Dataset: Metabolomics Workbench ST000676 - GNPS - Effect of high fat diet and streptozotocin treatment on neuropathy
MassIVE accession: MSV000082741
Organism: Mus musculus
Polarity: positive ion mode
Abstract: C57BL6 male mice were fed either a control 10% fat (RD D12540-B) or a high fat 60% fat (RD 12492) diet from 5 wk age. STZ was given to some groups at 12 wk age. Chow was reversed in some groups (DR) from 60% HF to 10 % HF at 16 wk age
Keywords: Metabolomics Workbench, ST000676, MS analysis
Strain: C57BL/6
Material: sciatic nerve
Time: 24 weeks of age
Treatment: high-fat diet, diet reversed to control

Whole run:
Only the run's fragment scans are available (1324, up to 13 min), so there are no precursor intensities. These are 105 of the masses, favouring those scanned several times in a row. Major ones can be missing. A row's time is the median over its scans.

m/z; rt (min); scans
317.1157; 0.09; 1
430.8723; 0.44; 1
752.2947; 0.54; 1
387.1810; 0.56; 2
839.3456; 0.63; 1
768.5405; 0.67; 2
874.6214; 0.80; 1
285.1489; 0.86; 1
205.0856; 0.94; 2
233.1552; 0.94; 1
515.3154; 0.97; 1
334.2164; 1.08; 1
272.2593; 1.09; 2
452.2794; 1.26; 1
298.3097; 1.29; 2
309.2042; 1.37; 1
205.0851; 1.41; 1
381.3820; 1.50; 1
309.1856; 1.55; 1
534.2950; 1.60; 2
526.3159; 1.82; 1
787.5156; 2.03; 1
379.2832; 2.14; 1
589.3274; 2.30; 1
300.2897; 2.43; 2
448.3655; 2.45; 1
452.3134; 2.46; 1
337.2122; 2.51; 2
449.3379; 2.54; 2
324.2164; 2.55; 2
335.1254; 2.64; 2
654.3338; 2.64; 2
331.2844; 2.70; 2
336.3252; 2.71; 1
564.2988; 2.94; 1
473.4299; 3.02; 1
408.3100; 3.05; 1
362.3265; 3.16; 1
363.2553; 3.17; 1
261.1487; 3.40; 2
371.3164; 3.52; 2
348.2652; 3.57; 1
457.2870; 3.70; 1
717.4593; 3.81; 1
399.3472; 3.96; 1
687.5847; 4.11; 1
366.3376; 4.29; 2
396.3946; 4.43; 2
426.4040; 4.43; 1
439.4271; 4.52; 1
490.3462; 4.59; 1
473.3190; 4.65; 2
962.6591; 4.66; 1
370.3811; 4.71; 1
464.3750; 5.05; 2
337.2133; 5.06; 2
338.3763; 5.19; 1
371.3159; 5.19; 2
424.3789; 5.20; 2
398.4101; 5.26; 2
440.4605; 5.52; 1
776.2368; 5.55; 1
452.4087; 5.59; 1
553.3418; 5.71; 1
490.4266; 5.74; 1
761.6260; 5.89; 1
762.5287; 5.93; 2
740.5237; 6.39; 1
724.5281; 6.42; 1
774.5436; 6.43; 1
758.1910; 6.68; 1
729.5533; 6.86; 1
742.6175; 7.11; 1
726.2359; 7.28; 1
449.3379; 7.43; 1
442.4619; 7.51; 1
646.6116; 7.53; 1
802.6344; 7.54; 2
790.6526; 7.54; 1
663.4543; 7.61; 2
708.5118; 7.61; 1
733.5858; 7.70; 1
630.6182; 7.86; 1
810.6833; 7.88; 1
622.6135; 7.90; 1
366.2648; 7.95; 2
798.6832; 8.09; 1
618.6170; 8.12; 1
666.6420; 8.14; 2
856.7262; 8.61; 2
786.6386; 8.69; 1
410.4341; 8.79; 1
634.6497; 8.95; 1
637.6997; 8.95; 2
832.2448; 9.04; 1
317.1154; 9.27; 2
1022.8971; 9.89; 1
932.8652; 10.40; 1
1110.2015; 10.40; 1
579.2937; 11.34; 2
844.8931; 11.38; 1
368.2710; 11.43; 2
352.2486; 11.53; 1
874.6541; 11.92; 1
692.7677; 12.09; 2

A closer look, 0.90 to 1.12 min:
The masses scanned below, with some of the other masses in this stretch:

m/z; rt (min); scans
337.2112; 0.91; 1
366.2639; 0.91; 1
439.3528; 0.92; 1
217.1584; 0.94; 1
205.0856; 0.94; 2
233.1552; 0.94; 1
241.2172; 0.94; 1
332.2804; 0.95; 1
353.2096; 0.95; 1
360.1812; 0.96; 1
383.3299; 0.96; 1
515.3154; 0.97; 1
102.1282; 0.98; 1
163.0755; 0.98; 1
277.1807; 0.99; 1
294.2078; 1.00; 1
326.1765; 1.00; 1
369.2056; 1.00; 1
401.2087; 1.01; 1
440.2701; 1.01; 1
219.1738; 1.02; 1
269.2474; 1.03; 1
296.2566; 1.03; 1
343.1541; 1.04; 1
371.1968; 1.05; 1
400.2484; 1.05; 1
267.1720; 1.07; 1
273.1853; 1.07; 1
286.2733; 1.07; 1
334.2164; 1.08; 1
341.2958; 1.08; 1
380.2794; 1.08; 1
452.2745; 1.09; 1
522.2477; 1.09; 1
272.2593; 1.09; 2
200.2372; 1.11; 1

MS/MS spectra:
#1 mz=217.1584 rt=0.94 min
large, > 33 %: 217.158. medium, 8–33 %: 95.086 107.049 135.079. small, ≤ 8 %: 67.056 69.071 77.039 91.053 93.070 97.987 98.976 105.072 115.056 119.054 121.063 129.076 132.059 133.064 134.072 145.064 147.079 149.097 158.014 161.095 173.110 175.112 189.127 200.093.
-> Ion formula C15H21O+; adduct and structure open. Possibly formed in the source.
Assigned peaks: 217.158 C15H21O+ (precursor); 189.127 C13H17O+ (C2H4 lost); 175.112 C12H15O+ (C3H6 lost); 149.097 C10H13O+ (C5H8 lost); 145.064 C10H9O+ (C5H12 lost); 133.064 C9H9O+ (C6H12 lost); 107.049 C7H7O+; 95.086 C7H11+; 93.070 C7H9+; 91.053 C7H7+; 77.039 C6H5+; 69.071 C5H9+

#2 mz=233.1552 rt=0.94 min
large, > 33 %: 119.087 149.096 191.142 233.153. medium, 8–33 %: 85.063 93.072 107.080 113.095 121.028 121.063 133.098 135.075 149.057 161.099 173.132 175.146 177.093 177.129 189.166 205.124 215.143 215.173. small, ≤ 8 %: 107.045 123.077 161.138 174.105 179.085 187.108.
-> Ion formula C15H21O2+; adduct and structure open. A better scan would help confirm this.

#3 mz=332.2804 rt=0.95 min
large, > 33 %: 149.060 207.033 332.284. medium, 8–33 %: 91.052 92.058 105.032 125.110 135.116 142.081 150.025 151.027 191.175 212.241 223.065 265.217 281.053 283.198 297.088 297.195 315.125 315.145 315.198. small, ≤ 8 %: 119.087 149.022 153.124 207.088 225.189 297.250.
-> No formula scored well. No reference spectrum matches.

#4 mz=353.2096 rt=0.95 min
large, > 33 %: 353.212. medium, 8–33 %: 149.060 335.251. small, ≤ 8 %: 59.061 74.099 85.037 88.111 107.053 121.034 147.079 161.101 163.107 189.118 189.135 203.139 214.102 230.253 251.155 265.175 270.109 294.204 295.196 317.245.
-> Tentative composition C23H29O3+. A better scan would help confirm this.

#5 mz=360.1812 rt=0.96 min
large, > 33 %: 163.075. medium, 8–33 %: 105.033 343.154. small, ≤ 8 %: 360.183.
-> Tentatively Di(propylene glycol) dibenzoate, CC(COCC(C)OC(=O)c1ccccc1)OC(=O)c1ccccc1 or a related isomer (C20H22O5, [M+NH4]+).
Assigned peaks: 360.183 C20H26NO5+ (precursor); 343.154 C20H23O5+ (NH3 lost); 163.075 C10H11O2+; 105.033 C7H5O+
Candidates for C20H22O5 [M+NH4]+, with the chance of each: Di(propylene glycol) dibenzoate, CC(COCC(C)OC(=O)c1ccccc1)OC(=O)c1ccccc1 (0.40); 3-(3-benzoyloxypropoxy)propyl benzoate, O=C(OCCCOCCCOC(=O)c1ccccc1)c1ccccc1 (0.08); 2-(2-benzoyloxypropoxy)propyl benzoate, CC(COC(=O)c1ccccc1)OCC(C)OC(=O)c1ccccc1 (0.04); 2-(1-benzoyloxypropan-2-yloxy)propyl benzoate, CC(COC(=O)c1ccccc1)OC(C)COC(=O)c1ccccc1 (0.03); something else (0.45)

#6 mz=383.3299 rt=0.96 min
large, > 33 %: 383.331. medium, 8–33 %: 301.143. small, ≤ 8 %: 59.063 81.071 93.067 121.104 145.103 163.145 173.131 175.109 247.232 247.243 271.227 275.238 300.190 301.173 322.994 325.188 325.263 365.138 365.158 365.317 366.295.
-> Tentative composition C27H43O+. The call may need more than this one scan.

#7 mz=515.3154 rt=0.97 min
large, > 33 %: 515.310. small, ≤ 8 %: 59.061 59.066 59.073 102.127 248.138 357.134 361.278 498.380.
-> Small ions: 102.127 C6H16N+, 59.061 C2H7N2+. No formula scored well. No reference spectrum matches.

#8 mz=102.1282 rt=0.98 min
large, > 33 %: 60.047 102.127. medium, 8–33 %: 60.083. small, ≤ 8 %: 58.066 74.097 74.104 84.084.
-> Tentative composition C6H16N+.

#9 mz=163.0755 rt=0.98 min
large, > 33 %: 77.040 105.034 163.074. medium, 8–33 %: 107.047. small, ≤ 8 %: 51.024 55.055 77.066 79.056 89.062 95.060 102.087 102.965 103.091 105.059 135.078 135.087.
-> Ion formula C10H11O2+; adduct and structure open. A better scan would help confirm this.
Assigned peaks: 163.074 C10H11O2+ (precursor); 105.034 C7H5O+ (C3H6O lost)
Candidates for C10H10O2 [M+H]+, with the chance of each: Allyl benzoate, C=CCOC(=O)c1ccccc1 (0.36); 1-phenylbutane-1,2-dione, CCC(=O)C(=O)c1ccccc1 (0.10); something else (0.54)

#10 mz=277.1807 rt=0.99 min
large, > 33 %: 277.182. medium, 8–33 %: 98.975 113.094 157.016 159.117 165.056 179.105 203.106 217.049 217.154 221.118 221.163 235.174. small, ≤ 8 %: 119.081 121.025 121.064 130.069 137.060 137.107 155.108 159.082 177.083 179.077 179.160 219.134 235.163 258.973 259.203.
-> Mass differences fit C4H8 to 221.118. Small ions: 159.117 C12H15+. No formula scored well. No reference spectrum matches.

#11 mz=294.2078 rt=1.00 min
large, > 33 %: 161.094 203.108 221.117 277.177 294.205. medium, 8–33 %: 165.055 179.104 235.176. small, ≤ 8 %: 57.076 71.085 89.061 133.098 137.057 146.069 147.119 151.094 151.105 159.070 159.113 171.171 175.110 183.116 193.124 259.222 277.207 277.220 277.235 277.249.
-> Tentative composition C17H28NO3+. This ion alone may not settle the call.

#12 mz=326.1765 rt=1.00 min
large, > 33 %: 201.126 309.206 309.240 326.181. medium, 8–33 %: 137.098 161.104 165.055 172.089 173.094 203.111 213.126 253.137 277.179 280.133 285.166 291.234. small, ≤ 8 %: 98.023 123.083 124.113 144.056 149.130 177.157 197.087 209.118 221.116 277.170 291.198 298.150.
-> Mass differences fit C2H6O to 280.133. Small ions: 98.023 C4H4NO2+. No formula scored well. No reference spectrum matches.

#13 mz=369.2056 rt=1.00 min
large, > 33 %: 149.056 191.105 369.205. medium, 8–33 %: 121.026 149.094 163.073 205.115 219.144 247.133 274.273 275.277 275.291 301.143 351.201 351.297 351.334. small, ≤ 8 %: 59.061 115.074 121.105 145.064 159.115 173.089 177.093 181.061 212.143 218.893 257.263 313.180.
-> Ion formula C23H29O4+; adduct and structure open. A better scan would help confirm this.

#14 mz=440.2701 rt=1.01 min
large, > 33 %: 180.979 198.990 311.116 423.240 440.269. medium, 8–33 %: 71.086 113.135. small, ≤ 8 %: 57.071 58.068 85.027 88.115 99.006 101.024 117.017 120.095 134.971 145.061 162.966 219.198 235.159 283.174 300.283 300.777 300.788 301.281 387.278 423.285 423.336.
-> Ion formula C20H42NO7S+; adduct and structure open. Likely class: Fatty Acyls.
Assigned peaks: 440.269 C20H42NO7S+ (precursor); 423.240 C20H39O7S+ (NH3 lost); 311.116 C12H23O7S+; 283.174 C12H27O7+; 198.990 C4H7O7S+; 71.086 C5H11+; 57.071 C4H9+

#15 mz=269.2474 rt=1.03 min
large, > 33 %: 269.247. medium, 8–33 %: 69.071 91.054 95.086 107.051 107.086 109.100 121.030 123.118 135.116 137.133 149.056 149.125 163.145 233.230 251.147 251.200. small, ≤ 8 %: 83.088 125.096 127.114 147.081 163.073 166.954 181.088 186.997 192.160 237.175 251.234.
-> Ion formula C17H33O2+; adduct and structure open.

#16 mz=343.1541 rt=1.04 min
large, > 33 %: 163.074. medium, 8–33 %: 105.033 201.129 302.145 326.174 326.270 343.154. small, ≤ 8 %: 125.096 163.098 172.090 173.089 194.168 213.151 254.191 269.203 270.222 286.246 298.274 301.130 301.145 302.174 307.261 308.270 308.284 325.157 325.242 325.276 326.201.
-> [M+H]+ of C20H22O5; probably Di(propylene glycol) dibenzoate, CC(COCC(C)OC(=O)c1ccccc1)OC(=O)c1ccccc1 or a near isomer. A better scan would help confirm this.
Assigned peaks: 343.154 C20H23O5+ (precursor); 163.074 C10H11O2+; 105.033 C7H5O+
Candidates for C20H22O5 [M+H]+, with the chance of each: Di(propylene glycol) dibenzoate, CC(COCC(C)OC(=O)c1ccccc1)OC(=O)c1ccccc1 (0.42); 2-(2-benzoyloxypropoxy)propyl benzoate, CC(COC(=O)c1ccccc1)OCC(C)OC(=O)c1ccccc1 (0.06); 3-(3-benzoyloxypropoxy)propyl benzoate, O=C(OCCCOCCCOC(=O)c1ccccc1)c1ccccc1 (0.05); something else (0.47)

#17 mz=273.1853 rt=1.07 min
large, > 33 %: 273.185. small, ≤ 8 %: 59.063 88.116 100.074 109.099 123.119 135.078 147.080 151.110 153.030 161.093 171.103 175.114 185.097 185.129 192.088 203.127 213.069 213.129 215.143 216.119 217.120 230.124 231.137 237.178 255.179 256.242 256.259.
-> Tentative composition C18H25O2+.

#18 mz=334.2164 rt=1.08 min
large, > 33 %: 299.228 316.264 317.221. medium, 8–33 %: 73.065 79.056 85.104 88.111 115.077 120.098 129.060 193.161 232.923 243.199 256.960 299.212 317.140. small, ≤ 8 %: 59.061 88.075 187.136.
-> Small ions: 88.111 C5H14N+, 73.065 C4H9O+. No formula scored well. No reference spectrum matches.

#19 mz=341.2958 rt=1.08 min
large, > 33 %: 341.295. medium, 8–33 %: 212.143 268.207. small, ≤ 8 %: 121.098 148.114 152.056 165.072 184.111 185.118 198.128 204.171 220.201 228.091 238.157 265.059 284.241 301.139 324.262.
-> Formula candidates: C23H37N2+ 0.58. Under C23H37N2+: assigned ions: 268.207 C19H26N+, 212.143 C15H18N+, 198.128 C14H16N+, 184.111 C13H14N+. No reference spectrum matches.

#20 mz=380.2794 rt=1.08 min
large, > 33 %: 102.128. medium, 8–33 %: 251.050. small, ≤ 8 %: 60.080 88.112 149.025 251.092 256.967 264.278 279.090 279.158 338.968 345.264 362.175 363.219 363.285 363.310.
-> Tentative composition C22H38NO4+. A better scan would help confirm this.
Assigned peaks: 102.128 C6H16N+

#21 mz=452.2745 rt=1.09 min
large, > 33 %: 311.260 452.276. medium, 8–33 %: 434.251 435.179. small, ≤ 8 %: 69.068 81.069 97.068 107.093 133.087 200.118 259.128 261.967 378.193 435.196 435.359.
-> Tentative composition C21H43NO7P+. A better scan would help confirm this.

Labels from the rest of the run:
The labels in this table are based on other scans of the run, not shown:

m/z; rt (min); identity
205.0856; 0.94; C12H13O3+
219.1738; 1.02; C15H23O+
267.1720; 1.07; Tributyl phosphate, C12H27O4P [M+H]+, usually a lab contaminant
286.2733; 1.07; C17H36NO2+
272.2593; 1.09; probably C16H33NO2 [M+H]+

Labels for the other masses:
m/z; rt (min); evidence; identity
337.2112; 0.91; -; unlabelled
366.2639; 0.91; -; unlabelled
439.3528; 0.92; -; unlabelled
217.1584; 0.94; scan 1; C15H21O+
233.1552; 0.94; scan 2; probably C15H21O2+
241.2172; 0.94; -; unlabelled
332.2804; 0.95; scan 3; unlabelled
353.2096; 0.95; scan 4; tentatively C23H29O3+
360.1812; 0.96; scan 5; tentatively Di(propylene glycol) dibenzoate or an isomer, C20H22O5 [M+NH4]+, usually a lab contaminant
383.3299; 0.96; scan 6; tentatively C27H43O+
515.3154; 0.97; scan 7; unlabelled
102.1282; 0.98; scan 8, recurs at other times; tentatively C6H16N+ (perhaps background, or a peak's tail)
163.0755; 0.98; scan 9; probably C10H11O2+
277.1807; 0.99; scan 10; unlabelled
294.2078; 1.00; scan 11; tentatively C17H28NO3+
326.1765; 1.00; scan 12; unlabelled
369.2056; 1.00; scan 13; probably C23H29O4+
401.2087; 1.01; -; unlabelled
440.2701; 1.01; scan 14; C20H42NO7S+
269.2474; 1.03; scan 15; probably C17H33O2+
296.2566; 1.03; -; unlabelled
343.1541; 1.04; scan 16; likely Di(propylene glycol) dibenzoate or an isomer, C20H22O5 [M+H]+, usually a lab contaminant
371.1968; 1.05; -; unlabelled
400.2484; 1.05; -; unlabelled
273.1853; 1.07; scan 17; tentatively C18H25O2+
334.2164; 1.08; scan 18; unlabelled
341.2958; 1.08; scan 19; unlabelled
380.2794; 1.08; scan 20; tentatively C22H38NO4+
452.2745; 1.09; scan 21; tentatively C21H43NO7P+
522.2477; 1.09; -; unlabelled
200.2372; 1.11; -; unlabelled